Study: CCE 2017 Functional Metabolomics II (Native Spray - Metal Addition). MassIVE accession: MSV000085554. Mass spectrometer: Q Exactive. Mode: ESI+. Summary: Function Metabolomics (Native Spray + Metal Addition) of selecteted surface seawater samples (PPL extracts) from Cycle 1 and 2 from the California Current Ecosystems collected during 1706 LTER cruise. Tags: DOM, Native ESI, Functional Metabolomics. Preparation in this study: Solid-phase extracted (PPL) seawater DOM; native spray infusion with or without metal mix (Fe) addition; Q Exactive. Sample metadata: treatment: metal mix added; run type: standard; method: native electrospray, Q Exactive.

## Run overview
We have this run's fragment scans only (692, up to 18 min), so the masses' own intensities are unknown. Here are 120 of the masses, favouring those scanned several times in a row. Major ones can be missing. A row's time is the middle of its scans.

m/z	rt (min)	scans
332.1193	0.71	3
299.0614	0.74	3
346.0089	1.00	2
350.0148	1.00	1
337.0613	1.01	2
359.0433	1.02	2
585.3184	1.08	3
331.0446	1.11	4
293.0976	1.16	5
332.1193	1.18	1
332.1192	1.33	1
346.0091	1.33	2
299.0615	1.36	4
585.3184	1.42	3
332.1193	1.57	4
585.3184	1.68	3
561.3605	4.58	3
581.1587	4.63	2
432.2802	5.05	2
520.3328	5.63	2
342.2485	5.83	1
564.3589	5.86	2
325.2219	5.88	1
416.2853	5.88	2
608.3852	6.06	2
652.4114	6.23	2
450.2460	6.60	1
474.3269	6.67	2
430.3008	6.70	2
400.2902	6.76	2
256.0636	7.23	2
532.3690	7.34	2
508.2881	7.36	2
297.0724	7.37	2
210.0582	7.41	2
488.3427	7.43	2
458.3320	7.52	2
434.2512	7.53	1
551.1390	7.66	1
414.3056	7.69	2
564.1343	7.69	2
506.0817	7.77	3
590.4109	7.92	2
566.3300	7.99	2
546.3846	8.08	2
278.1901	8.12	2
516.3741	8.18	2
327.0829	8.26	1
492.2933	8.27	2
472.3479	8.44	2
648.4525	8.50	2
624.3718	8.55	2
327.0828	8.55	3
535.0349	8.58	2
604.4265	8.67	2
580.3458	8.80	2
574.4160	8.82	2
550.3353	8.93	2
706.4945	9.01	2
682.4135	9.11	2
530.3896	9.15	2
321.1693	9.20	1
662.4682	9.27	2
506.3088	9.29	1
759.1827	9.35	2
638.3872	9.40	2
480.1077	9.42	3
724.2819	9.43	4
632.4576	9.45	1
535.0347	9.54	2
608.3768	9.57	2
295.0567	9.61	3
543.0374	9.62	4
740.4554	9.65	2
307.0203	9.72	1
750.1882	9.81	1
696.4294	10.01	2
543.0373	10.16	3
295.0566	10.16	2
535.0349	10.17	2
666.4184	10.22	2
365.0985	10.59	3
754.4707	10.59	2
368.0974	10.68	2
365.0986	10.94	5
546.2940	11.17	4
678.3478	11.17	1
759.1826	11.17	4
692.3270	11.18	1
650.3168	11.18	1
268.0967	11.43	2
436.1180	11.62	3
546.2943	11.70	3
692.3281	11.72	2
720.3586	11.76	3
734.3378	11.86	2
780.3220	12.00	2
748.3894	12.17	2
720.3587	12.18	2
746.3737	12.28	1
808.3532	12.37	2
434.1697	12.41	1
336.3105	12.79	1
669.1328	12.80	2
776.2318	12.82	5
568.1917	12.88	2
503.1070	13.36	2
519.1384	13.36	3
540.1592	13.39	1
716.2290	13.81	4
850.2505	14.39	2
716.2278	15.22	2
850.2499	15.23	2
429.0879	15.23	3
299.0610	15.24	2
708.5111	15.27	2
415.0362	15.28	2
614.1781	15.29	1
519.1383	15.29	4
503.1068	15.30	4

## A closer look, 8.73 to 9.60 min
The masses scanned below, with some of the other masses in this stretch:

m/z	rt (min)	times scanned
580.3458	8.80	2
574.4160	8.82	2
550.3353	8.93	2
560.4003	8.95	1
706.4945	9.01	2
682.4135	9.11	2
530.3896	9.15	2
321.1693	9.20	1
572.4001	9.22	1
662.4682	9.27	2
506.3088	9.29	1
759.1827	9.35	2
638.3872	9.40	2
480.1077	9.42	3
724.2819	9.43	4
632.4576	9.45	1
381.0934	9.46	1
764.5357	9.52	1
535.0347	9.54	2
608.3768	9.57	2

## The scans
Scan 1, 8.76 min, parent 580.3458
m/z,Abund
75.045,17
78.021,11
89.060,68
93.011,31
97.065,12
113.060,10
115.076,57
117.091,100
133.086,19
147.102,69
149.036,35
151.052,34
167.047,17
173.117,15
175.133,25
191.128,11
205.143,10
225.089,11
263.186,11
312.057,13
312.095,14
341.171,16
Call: By mass alone: 117.091 C6H13O2+, 115.076 C6H11O2+, 97.065 C6H9O+, 89.060 C4H9O2+, 75.045 C3H7O2+. Possible markers: 89.060 (polyethylene glycol unit). Formula: undetermined. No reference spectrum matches.

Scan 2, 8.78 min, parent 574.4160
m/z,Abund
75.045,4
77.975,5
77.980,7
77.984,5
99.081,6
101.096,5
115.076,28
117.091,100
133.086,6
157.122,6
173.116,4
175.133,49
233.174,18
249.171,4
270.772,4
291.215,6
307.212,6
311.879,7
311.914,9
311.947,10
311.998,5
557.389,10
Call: C27H60NO11+; most likely C27H56O11 as [M+NH4]+. No structure assigned. (p = 0.89).
Peaks: 99.081: C6H11O+; 101.096: C6H13O+; 115.076: C6H11O2+; 117.091: C6H13O2+; 133.086: C6H13O3+; 157.122: C9H17O2+; 175.133: C9H19O3+; 307.212: C15H31O6+; 557.389: C27H57O11+ (loss of NH3)

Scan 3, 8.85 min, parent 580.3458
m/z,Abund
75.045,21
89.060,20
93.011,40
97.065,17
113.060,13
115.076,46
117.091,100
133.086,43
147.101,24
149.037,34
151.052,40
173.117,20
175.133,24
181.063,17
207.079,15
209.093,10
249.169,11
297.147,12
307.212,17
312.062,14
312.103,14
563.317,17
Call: By mass alone: 115.076 C6H11O2+, 97.065 C6H9O+, 89.060 C4H9O2+, 75.045 C3H7O2+. Possible markers: 89.060 (polyethylene glycol unit). Formula: undetermined. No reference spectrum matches.

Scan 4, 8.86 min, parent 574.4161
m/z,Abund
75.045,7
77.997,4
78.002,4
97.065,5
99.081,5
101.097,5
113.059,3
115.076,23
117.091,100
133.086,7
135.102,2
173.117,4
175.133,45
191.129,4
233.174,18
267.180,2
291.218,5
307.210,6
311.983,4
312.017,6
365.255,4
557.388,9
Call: C27H60NO11+; most likely C27H56O11 as [M+NH4]+. No structure assigned. (p = 0.91).
Peaks: 75.045: C3H7O2+; 97.065: C6H9O+; 99.081: C6H11O+; 101.097: C6H13O+; 115.076: C6H11O2+; 117.091: C6H13O2+; 133.086: C6H13O3+; 173.117: C9H17O3+; 175.133: C9H19O3+; 191.129: C9H19O4+; 291.218: C15H31O5+

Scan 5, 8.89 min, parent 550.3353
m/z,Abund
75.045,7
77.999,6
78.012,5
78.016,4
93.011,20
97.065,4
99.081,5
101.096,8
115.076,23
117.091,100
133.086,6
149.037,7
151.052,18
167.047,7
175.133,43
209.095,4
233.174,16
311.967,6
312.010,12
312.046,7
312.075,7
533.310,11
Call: Neutral losses: NH3 to 533.310. By mass alone: 117.091 C6H13O2+, 101.096 C6H13O+, 75.045 C3H7O2+. Formula: undetermined. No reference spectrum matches.

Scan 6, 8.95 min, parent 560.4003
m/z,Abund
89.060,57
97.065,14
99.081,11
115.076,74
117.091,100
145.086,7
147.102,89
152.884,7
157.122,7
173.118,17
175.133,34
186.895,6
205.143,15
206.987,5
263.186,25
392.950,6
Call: C26H58NO11+; most likely C26H54O11 as [M+NH4]+. No structure assigned. (p = 0.98).
Peaks: 89.060: C4H9O2+; 97.065: C6H9O+; 99.081: C6H11O+; 115.076: C6H11O2+; 117.091: C6H13O2+; 145.086: C7H13O3+; 147.102: C7H15O3+; 157.122: C9H17O2+; 173.118: C9H17O3+; 175.133: C9H19O3+; 205.143: C10H21O4+; 263.186: C13H27O5+

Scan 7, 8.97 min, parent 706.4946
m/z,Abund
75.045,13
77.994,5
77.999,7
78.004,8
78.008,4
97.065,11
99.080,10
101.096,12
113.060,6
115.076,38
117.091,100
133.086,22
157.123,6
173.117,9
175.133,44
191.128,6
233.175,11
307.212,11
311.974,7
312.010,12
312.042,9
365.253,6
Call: Ion formula probably C33H72NO14+. (p = 0.66).
Peaks: 75.045: C3H7O2+; 97.065: C6H9O+; 99.080: C6H11O+; 101.096: C6H13O+; 113.060: C6H9O2+; 115.076: C6H11O2+; 117.091: C6H13O2+; 133.086: C6H13O3+; 157.123: C9H17O2+; 173.117: C9H17O3+; 175.133: C9H19O3+; 191.128: C9H19O4+; 233.175: C12H25O4+; 307.212: C15H31O6+; 365.253: C18H37O7+

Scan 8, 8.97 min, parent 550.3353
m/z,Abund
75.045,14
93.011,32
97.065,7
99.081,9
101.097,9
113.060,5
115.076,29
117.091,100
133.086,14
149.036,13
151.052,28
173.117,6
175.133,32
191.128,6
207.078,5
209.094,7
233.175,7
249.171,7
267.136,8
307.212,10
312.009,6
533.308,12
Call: By mass alone: 115.076 C6H11O2+, 113.060 C6H9O2+, 101.097 C6H13O+, 99.081 C6H11O+, 97.065 C6H9O+, 75.045 C3H7O2+. Formula: undetermined. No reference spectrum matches.

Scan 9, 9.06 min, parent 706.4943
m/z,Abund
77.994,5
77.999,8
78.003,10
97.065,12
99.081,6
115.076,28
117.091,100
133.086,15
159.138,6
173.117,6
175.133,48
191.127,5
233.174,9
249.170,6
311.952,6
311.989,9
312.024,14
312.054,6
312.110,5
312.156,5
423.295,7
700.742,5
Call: Ion formula probably C33H72NO14+. (p = 0.66).
Peaks: 97.065: C6H9O+; 99.081: C6H11O+; 115.076: C6H11O2+; 117.091: C6H13O2+; 133.086: C6H13O3+; 159.138: C9H19O2+; 173.117: C9H17O3+; 175.133: C9H19O3+; 233.174: C12H25O4+; 249.170: C12H25O5+; 312.110: C14H18NO7+

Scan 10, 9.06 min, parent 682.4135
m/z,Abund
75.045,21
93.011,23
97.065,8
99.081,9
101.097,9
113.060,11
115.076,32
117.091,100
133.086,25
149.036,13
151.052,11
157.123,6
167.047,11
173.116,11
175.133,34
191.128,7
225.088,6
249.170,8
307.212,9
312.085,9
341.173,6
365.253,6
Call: By mass alone: 101.097 C6H13O+, 99.081 C6H11O+, 97.065 C6H9O+, 75.045 C3H7O2+. Formula: undetermined. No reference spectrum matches.

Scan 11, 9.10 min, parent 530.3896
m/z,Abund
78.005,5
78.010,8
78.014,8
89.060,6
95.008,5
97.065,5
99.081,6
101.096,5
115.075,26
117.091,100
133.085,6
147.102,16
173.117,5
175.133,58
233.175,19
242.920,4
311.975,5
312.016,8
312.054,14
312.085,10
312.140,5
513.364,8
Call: C25H56NO10+; most likely C25H52O10 as [M+NH4]+. No structure assigned. (p = 0.95).
Structure candidates for C25H52O10 [M+NH4]+, most likely first: CC(CO)OCC(C)OCC(C)OCC(C)OCC(C)OCC(C)OCC(C)OCCOCCO (in silico): 0.13; COCC(O)COC(C)COC(C)COC(C)COC(C)COC(C)COC(C)COC(C)CO: 0.09; CCOCCOCC(O)COC(C)COC(C)COC(C)COC(C)COC(C)COC(C)CO: 0.04; something else: 0.74
Peaks: 89.060: C4H9O2+; 97.065: C6H9O+; 99.081: C6H11O+; 101.096: C6H13O+; 115.075: C6H11O2+; 117.091: C6H13O2+; 147.102: C7H15O3+; 173.117: C9H17O3+; 175.133: C9H19O3+; 233.175: C12H25O4+; 513.364: C25H53O10+ (loss of NH3)

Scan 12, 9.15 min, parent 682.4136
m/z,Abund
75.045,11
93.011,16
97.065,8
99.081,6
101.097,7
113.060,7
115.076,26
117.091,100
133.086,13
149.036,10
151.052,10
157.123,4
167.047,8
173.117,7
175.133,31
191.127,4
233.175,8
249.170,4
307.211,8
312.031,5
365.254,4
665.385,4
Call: By mass alone: 115.076 C6H11O2+, 113.060 C6H9O2+, 101.097 C6H13O+, 99.081 C6H11O+, 97.065 C6H9O+, 75.045 C3H7O2+. Formula: undetermined. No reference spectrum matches.

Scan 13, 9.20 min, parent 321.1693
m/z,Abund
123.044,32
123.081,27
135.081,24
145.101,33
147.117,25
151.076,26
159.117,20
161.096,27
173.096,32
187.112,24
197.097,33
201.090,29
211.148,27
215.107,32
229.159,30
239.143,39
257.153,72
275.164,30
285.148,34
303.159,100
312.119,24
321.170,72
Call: C18H25O5+; most likely C18H24O5 as [M+H]+. No structure assigned. (p = 0.91).
Peaks: 123.044: C7H7O2+ (loss of C11H18O3); 123.081: C8H11O+ (loss of C10H14O4); 135.081: C9H11O+ (loss of C9H14O4); 145.101: C11H13+ (loss of C7H12O5); 147.117: C11H15+ (loss of C7H10O5); 151.076: C9H11O2+ (loss of C9H14O3); 159.117: C12H15+ (loss of C6H10O5); 161.096: C11H13O+ (loss of C7H12O4); 173.096: C12H13O+ (loss of C6H12O4); 187.112: C13H15O+ (loss of C5H10O4); 211.148: C16H19+ (loss of C2H6O5); 215.107: C14H15O2+ (loss of C4H10O3); 229.159: C16H21O+ (loss of C2H4O4); 239.143: C17H19O+; 257.153: C17H21O2+ (loss of CH2O2 + H2O); 275.164: C17H23O3+ (loss of CH2O2); 285.148: C18H21O3+ (loss of 2 H2O); 303.159: C18H23O4+ (loss of H2O); 321.170: precursor

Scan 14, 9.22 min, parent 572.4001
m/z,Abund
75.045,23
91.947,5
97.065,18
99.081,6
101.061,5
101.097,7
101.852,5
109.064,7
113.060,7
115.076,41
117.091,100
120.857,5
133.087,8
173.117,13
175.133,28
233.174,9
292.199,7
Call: C27H58NO11+; most likely C27H54O11 as [M+NH4]+. No structure assigned. (p = 0.97).
Peaks: 75.045: C3H7O2+; 97.065: C6H9O+; 99.081: C6H11O+; 101.061: C5H9O2+; 101.097: C6H13O+; 109.064: C7H9O+; 113.060: C6H9O2+; 115.076: C6H11O2+; 117.091: C6H13O2+; 133.087: C6H13O3+; 173.117: C9H17O3+; 175.133: C9H19O3+

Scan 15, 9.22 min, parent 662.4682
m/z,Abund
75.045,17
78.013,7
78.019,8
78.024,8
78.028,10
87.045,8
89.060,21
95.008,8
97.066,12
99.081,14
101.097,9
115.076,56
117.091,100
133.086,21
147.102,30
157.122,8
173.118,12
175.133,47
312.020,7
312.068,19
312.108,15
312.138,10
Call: C31H68NO13+; most likely C31H64O13 as [M+NH4]+. No structure assigned. (p = 0.79).
Peaks: 75.045: C3H7O2+; 87.045: C4H7O2+; 89.060: C4H9O2+; 97.066: C6H9O+; 99.081: C6H11O+; 101.097: C6H13O+; 115.076: C6H11O2+; 117.091: C6H13O2+; 133.086: C6H13O3+; 147.102: C7H15O3+; 157.122: C9H17O2+; 173.118: C9H17O3+; 175.133: C9H19O3+

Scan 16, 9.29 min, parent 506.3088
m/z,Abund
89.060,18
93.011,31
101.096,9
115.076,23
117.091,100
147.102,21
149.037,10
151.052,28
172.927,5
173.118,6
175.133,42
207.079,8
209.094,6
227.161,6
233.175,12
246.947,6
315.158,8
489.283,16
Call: Neutral losses: NH3 to 489.283. By mass alone: 147.102 C7H15O3+, 117.091 C6H13O2+, 115.076 C6H11O2+, 89.060 C4H9O2+. Possible markers: 89.060 (polyethylene glycol unit). Ranked ion formulas (unconfirmed): C21H49NO10P+ 0.44. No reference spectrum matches.

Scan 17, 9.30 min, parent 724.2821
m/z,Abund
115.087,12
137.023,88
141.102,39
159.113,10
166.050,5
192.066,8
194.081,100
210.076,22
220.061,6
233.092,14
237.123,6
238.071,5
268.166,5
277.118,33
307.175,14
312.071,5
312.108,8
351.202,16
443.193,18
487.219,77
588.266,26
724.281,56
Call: Ion formula probably C35H42N5O12+. (p = 0.59).
Peaks: 115.087: C5H11N2O+; 137.023: C7H5O3+; 141.102: C7H13N2O+; 159.113: C7H15N2O2+; 166.050: C8H8NO3+; 192.066: C10H10NO3+; 194.081: C10H12NO3+; 210.076: C10H12NO4+; 220.061: C11H10NO4+; 233.092: C12H13N2O3+; 237.123: C12H17N2O3+; 238.071: C11H12NO5+; 268.166: C13H22N3O3+; 307.175: C14H27O7+; 312.108: C14H18NO7+; 588.266: C28H38N5O9+ (loss of C7H4O3); 724.281: precursor

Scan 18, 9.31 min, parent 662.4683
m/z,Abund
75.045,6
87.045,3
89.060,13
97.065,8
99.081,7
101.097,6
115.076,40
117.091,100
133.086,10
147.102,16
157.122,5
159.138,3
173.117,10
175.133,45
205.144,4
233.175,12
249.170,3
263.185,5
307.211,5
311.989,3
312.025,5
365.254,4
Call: C31H68NO13+; most likely C31H64O13 as [M+NH4]+. No structure assigned. (p = 0.81).
Peaks: 75.045: C3H7O2+; 89.060: C4H9O2+; 97.065: C6H9O+; 99.081: C6H11O+; 101.097: C6H13O+; 115.076: C6H11O2+; 117.091: C6H13O2+; 133.086: C6H13O3+; 147.102: C7H15O3+; 157.122: C9H17O2+; 173.117: C9H17O3+; 175.133: C9H19O3+; 233.175: C12H25O4+; 263.185: C13H27O5+; 307.211: C15H31O6+

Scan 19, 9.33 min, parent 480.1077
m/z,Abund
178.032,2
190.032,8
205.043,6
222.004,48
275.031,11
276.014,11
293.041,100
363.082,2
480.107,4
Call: C21H26N3O4S3+; most likely C21H25N3O4S3 as [M+H]+. No structure assigned. (p = 0.96).
Peaks: 190.032: C10H8NOS+; 205.043: C10H9N2OS+; 222.004: C10H8NOS2+; 275.031: C13H11N2OS2+; 293.041: C13H13N2O2S2+ (loss of C8H13NO2S); 480.107: precursor

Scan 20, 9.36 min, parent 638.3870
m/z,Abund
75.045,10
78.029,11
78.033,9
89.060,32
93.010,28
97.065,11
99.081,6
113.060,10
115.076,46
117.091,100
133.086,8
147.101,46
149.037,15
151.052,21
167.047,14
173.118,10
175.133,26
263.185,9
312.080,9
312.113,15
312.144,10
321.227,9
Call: By mass alone: 173.118 C9H17O3+, 117.091 C6H13O2+, 115.076 C6H11O2+, 113.060 C6H9O2+, 99.081 C6H11O+, 97.065 C6H9O+, 89.060 C4H9O2+, 75.045 C3H7O2+. Possible markers: 89.060 (polyethylene glycol unit). Formula: undetermined. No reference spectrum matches.

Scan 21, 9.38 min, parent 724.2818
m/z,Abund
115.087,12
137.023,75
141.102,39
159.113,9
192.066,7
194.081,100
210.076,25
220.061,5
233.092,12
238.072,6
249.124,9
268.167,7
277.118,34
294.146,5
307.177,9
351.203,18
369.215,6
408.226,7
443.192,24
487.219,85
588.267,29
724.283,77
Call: Ion formula probably C35H42N5O12+. (p = 0.59).
Peaks: 115.087: C5H11N2O+; 137.023: C7H5O3+; 141.102: C7H13N2O+; 159.113: C7H15N2O2+; 192.066: C10H10NO3+; 194.081: C10H12NO3+; 210.076: C10H12NO4+; 220.061: C11H10NO4+; 238.072: C11H12NO5+; 249.124: C13H17N2O3+; 268.167: C13H22N3O3+; 277.118: C14H17N2O4+; 294.146: C14H20N3O4+; 369.215: C17H29N4O5+; 588.267: C28H38N5O9+ (loss of C7H4O3); 724.283: precursor

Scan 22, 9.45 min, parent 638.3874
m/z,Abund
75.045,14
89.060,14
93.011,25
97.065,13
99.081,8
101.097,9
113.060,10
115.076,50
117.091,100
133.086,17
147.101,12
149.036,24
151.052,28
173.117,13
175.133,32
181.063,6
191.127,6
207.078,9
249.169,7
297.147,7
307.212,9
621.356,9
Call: By mass alone: 117.091 C6H13O2+, 115.076 C6H11O2+, 113.060 C6H9O2+, 101.097 C6H13O+, 99.081 C6H11O+, 97.065 C6H9O+, 89.060 C4H9O2+, 75.045 C3H7O2+. Formula: undetermined. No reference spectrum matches.

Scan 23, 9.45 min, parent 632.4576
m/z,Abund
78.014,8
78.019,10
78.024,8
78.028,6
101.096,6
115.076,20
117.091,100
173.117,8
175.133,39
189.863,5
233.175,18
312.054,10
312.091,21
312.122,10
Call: Ion formula probably C30H66NO12+. (p = 0.61).
Peaks: 101.096: C6H13O+; 115.076: C6H11O2+; 117.091: C6H13O2+; 173.117: C9H17O3+; 175.133: C9H19O3+; 233.175: C12H25O4+

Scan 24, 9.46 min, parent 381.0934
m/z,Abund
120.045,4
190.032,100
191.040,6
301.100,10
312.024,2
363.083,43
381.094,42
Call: Ion formula probably C17H21N2O4S2+. (p = 0.60).
Peaks: 190.032: C10H8NOS+ (loss of C7H13NO3S); 301.100: C16H17N2O2S+ (loss of CH4O2S); 363.083: C17H19N2O3S2+ (loss of H2O); 381.094: precursor

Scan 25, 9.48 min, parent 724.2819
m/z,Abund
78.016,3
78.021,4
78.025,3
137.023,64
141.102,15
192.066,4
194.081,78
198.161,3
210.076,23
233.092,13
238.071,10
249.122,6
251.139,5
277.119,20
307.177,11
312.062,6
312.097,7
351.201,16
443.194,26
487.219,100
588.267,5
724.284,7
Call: Ion formula probably C35H42N5O12+. (p = 0.59).
Peaks: 137.023: C7H5O3+; 141.102: C7H13N2O+; 192.066: C10H10NO3+; 194.081: C10H12NO3+; 210.076: C10H12NO4+; 233.092: C12H13N2O3+; 238.071: C11H12NO5+; 251.139: C13H19N2O3+; 277.119: C14H17N2O4+; 312.062: C15H10N3O5+; 588.267: C28H38N5O9+ (loss of C7H4O3); 724.284: precursor

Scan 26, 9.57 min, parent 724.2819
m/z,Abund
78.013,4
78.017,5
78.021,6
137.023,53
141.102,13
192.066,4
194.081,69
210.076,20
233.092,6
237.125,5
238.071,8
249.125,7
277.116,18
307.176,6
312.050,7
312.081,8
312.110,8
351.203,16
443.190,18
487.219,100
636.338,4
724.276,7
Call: Ion formula probably C35H42N5O12+. (p = 0.59).
Peaks: 137.023: C7H5O3+; 141.102: C7H13N2O+; 192.066: C10H10NO3+; 194.081: C10H12NO3+; 210.076: C10H12NO4+; 233.092: C12H13N2O3+; 237.125: C12H17N2O3+; 249.125: C13H17N2O3+; 277.116: C9H17N4O6+; 307.176: C14H27O7+; 312.110: C15H14N5O3+; 724.276: precursor

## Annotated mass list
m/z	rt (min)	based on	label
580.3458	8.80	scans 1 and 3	unlabelled
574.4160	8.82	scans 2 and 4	probably C27H56O11 [M+NH4]+
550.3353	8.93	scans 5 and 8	unlabelled
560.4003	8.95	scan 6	probably C26H54O11 [M+NH4]+
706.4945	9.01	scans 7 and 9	tentatively C33H72NO14+
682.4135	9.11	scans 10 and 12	unlabelled
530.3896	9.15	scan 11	probably C25H52O10 [M+NH4]+
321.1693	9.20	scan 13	probably C18H24O5 [M+H]+
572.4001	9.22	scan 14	probably C27H54O11 [M+NH4]+
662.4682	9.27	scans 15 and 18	probably C31H64O13 [M+NH4]+
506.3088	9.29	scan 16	unlabelled
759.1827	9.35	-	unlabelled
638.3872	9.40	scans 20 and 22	unlabelled
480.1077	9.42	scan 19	probably C21H25N3O4S3 [M+H]+
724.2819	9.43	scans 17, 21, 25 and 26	tentatively C35H42N5O12+
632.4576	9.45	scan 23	tentatively C30H66NO12+
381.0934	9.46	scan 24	tentatively C17H21N2O4S2+
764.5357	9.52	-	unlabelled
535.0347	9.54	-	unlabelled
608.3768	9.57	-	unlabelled